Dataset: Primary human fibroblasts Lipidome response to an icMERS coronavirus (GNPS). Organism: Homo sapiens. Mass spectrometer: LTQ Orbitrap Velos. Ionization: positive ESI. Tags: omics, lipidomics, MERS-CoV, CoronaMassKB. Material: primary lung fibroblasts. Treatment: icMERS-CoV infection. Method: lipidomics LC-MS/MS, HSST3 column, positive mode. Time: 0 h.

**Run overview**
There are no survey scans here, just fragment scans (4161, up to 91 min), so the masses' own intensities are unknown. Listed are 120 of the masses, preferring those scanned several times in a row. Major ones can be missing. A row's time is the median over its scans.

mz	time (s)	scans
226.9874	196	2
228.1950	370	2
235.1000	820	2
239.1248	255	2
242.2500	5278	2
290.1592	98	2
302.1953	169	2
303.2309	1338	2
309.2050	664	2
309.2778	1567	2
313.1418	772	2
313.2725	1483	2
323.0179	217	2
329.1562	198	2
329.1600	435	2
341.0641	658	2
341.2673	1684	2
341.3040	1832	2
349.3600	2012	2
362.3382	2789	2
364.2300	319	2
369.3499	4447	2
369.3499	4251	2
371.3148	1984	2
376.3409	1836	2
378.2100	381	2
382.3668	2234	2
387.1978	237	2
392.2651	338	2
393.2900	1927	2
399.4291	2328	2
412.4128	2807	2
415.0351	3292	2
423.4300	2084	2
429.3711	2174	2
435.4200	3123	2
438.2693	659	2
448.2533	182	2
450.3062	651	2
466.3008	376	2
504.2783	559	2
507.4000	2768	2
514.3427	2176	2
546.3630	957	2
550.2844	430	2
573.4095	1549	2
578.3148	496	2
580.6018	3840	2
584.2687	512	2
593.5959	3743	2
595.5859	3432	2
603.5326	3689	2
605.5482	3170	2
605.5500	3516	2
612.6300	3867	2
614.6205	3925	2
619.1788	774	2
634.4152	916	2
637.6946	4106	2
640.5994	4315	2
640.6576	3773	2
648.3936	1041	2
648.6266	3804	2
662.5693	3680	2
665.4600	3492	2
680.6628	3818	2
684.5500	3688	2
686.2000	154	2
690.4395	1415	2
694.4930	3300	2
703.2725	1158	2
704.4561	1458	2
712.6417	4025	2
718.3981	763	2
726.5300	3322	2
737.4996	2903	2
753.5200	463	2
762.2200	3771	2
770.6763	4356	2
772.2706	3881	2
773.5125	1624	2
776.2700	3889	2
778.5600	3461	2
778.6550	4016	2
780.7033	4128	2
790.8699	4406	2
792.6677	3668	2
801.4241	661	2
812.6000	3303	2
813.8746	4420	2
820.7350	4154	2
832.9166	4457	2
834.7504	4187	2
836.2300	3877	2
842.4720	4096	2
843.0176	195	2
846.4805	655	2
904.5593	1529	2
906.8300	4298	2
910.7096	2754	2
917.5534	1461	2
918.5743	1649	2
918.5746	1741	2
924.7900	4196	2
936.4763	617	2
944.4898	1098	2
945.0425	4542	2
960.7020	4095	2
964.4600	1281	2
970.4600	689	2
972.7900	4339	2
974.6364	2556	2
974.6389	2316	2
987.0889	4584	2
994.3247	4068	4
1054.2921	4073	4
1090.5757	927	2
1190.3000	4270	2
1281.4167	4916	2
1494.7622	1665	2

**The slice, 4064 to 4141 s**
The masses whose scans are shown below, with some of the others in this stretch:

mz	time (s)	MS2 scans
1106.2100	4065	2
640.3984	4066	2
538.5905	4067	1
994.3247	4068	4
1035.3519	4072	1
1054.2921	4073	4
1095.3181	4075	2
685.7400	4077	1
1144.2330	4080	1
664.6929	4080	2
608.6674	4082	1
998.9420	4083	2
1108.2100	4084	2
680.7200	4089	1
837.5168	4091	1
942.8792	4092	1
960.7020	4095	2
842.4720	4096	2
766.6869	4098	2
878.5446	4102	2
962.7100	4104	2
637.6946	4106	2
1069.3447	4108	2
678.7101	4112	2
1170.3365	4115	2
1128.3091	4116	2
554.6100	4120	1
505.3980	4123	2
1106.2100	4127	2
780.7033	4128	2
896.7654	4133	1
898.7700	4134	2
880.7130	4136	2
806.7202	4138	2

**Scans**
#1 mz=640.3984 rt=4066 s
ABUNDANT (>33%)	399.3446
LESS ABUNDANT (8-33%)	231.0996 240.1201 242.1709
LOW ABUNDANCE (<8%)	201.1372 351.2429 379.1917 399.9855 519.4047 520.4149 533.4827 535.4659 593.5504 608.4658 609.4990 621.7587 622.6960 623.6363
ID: The ion is C42H50N5O+. A better scan would help confirm this.

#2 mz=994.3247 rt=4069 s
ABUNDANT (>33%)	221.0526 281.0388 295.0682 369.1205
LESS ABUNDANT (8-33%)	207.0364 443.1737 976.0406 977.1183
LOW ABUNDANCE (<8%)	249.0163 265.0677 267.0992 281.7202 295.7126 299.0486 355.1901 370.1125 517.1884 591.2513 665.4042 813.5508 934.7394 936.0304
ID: Reads as siloxane background ion. A better scan would help confirm this. Estimated probability 0.93.

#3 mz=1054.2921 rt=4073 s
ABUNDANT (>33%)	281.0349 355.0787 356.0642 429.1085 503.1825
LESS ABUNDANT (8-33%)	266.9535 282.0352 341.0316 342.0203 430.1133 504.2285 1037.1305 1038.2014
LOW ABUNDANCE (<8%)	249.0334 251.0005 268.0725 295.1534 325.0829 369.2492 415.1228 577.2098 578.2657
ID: Reads as siloxane background ion. A better scan would help confirm this. Estimated probability 0.93.

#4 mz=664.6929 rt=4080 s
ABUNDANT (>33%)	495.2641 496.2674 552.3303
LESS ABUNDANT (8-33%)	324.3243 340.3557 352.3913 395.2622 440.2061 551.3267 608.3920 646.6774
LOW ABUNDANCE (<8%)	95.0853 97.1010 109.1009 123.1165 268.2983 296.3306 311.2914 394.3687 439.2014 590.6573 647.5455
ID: Best ion formula, uncertain: C44H90NO2+. A better scan would help confirm this.

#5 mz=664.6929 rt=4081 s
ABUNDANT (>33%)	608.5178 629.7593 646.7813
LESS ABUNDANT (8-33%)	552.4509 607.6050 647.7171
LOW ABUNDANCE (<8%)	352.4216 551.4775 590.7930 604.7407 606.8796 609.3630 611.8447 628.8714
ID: Reads as inorganic or metal-containing ion. Estimated probability 0.65.

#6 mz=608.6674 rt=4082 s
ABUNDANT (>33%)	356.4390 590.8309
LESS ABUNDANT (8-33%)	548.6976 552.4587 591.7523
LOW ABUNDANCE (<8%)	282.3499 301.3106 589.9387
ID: Best ion formula, uncertain: C41H86NO+. A better scan would help confirm this.

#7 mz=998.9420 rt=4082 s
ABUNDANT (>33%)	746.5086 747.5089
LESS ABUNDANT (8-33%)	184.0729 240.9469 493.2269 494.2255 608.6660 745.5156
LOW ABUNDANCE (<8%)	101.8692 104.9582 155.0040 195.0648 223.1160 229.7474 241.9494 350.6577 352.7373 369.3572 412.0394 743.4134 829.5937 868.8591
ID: Best ion formula, uncertain: C65H124NO5+.

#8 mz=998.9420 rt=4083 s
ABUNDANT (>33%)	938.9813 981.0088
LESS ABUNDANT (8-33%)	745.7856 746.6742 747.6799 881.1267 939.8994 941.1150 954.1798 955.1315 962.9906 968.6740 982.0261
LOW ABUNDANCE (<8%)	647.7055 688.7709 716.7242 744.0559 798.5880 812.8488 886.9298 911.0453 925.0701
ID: Best ion formula, uncertain: C65H124NO5+. A better scan would help confirm this.

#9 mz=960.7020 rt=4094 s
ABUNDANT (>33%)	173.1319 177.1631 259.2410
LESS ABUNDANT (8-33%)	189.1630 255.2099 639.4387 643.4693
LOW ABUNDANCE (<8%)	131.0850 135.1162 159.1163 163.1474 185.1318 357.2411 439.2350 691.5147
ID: Best ion formula, uncertain: C63H94NO6+. Estimated probability 0.72.

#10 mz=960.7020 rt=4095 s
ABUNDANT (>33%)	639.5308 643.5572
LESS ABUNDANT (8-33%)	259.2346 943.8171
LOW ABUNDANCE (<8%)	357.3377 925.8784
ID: Best ion formula, uncertain: C63H94NO6+. A better scan would help confirm this. Estimated probability 0.71.

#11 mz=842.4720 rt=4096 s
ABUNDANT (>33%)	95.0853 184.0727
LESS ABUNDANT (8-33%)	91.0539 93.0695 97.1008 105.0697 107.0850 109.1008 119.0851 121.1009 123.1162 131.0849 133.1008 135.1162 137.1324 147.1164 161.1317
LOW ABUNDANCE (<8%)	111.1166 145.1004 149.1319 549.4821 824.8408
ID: Low-mass fragments fit 121.1009 C9H13+, 109.1008 C8H13+, 105.0697 C8H9+, 95.0853 C7H11+, 91.0539 C7H7+. Possible markers: 91.0539 (benzyl or tropylium).

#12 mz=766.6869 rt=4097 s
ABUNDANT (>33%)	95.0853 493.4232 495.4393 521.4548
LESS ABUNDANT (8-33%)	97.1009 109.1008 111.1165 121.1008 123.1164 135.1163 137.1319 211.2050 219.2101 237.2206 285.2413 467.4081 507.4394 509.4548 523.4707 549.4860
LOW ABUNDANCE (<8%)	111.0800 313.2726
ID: Lipid: TG 44:1 (C47H88O6, [M+NH4]+). Sum composition; the individual chains are not resolved.

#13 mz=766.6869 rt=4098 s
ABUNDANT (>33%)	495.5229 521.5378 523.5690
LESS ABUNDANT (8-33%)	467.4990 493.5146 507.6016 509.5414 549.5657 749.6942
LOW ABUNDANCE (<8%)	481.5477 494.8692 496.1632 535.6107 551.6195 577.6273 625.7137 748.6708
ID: The ion is C47H92NO6+. A better scan would help confirm this.

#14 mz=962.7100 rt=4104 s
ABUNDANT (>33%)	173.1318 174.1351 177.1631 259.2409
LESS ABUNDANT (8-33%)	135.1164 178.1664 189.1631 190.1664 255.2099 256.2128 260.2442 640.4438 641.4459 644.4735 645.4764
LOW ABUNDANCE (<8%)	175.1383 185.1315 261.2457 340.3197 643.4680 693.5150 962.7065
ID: Best ion formula, uncertain: C63H94NO6+. What was isolated is the M+2 isotope of that ion. Estimated probability 0.62.

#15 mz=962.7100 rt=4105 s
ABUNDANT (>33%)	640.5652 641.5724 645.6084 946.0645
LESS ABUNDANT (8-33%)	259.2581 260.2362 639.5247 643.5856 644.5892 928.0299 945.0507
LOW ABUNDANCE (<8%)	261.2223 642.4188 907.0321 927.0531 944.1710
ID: Best ion formula, uncertain: C63H94NO6+. What was isolated is the M+2 isotope of that ion. Estimated probability 0.60.

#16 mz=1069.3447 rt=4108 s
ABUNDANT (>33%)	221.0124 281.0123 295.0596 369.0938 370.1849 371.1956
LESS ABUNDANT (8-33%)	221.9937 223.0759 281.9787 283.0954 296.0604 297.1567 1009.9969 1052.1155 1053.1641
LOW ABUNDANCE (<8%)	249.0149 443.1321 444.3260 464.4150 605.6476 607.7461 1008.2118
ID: Reads as siloxane background ion. A better scan would help confirm this. Estimated probability 0.93.

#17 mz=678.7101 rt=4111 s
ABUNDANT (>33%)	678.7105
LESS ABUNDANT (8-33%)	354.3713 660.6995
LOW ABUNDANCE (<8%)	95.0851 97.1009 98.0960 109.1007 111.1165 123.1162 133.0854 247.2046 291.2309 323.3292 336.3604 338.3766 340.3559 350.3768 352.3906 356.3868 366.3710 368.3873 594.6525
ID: The ion is C45H92NO2+. Estimated probability 0.94.

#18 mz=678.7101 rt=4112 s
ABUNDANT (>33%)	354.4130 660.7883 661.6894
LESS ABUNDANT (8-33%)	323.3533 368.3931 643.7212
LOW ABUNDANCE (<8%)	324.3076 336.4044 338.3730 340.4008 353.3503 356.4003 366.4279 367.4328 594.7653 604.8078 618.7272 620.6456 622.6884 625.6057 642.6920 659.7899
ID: The ion is C45H92NO2+. A better scan would help confirm this.

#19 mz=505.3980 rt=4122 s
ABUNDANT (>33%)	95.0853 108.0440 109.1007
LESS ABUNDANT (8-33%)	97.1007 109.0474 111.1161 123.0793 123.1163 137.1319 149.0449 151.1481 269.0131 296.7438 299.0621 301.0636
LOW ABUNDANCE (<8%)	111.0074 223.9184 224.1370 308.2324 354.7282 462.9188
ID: Low-mass fragments fit 137.1319 C10H17+, 123.1163 C9H15+, 109.1007 C8H13+, 97.1007 C7H13+, 95.0853 C7H11+.

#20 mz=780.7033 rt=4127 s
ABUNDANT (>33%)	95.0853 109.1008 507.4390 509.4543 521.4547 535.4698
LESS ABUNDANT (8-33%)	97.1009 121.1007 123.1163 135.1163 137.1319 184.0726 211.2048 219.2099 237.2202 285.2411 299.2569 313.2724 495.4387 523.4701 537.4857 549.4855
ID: [M+NH4]+ of TG 45:1, C48H90O6 (rule-based lipid annotation). Only the total of carbons and double bonds is known.

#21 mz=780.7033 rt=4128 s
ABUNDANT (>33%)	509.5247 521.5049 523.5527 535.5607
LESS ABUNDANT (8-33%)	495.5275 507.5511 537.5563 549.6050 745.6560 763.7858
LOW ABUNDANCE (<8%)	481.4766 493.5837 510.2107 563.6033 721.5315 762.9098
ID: The ion is C48H94NO6+. A better scan would help confirm this.

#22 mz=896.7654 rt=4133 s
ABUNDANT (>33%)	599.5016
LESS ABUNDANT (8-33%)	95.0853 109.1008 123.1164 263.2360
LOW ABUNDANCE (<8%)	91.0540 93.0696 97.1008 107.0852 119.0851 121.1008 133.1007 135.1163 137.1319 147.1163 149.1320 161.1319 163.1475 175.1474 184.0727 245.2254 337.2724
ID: Level 3: TG 54:6 | C57H98O6 | [M+NH4]+. Only the total of carbons and double bonds is known.

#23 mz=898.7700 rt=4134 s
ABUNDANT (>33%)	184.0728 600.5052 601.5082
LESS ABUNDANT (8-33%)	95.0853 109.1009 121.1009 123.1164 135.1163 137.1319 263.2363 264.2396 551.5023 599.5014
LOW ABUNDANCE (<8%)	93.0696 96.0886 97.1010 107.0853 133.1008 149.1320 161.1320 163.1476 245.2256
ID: Low-mass fragments fit 135.1163 C10H15+, 123.1164 C9H15+, 121.1009 C9H13+, 109.1009 C8H13+, 95.0853 C7H11+.

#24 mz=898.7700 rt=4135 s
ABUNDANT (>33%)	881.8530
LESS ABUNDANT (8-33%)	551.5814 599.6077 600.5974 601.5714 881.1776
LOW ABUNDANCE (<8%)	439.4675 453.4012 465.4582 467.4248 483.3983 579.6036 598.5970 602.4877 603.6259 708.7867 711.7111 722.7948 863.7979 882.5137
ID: Best ion formula, uncertain: C57H102NO6+. What was isolated is the M+2 isotope of that ion.

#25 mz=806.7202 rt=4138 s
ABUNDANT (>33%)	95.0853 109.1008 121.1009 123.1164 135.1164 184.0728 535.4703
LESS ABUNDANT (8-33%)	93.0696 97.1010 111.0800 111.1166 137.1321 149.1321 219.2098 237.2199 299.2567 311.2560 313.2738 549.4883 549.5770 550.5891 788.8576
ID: triacylglycerol; TG 47:2; C50H92O6; [M+NH4]+.

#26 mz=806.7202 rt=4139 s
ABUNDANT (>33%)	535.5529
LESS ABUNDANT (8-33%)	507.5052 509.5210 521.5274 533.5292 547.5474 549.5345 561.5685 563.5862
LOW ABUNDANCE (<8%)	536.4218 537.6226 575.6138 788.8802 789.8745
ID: The ion is C50H96NO6+. A better scan would help confirm this.

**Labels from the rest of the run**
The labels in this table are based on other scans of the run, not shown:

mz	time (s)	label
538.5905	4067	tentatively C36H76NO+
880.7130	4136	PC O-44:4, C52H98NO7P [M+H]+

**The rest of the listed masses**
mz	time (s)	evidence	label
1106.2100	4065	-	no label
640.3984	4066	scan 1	probably C42H50N5O+
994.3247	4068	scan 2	probably a siloxane background ion
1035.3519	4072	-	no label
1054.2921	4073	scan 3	probably a siloxane background ion
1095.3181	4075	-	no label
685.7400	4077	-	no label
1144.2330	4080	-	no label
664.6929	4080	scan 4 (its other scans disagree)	tentatively C44H90NO2+
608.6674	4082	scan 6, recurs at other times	tentatively C41H86NO+ (perhaps background, or a peak's tail)
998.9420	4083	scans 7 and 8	tentatively C65H124NO5+
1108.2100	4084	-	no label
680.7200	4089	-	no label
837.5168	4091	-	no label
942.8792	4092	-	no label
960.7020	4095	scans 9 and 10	tentatively C63H94NO6+
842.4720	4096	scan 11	no label
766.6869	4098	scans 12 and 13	TG 44:1, C47H88O6 [M+NH4]+
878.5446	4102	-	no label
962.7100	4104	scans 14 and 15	perhaps an isotope peak of C63H94NO6+
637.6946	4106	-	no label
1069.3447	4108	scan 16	probably a siloxane background ion
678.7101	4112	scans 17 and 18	C45H92NO2+
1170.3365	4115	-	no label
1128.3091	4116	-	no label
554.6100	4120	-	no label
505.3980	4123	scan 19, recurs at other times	no label (perhaps background, or a peak's tail)
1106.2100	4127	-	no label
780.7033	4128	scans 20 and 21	TG 45:1, C48H90O6 [M+NH4]+
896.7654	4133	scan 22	TG 54:6, C57H98O6 [M+NH4]+
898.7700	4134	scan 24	perhaps an isotope peak of C57H102NO6+
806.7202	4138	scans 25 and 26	TG 47:2, C50H92O6 [M+NH4]+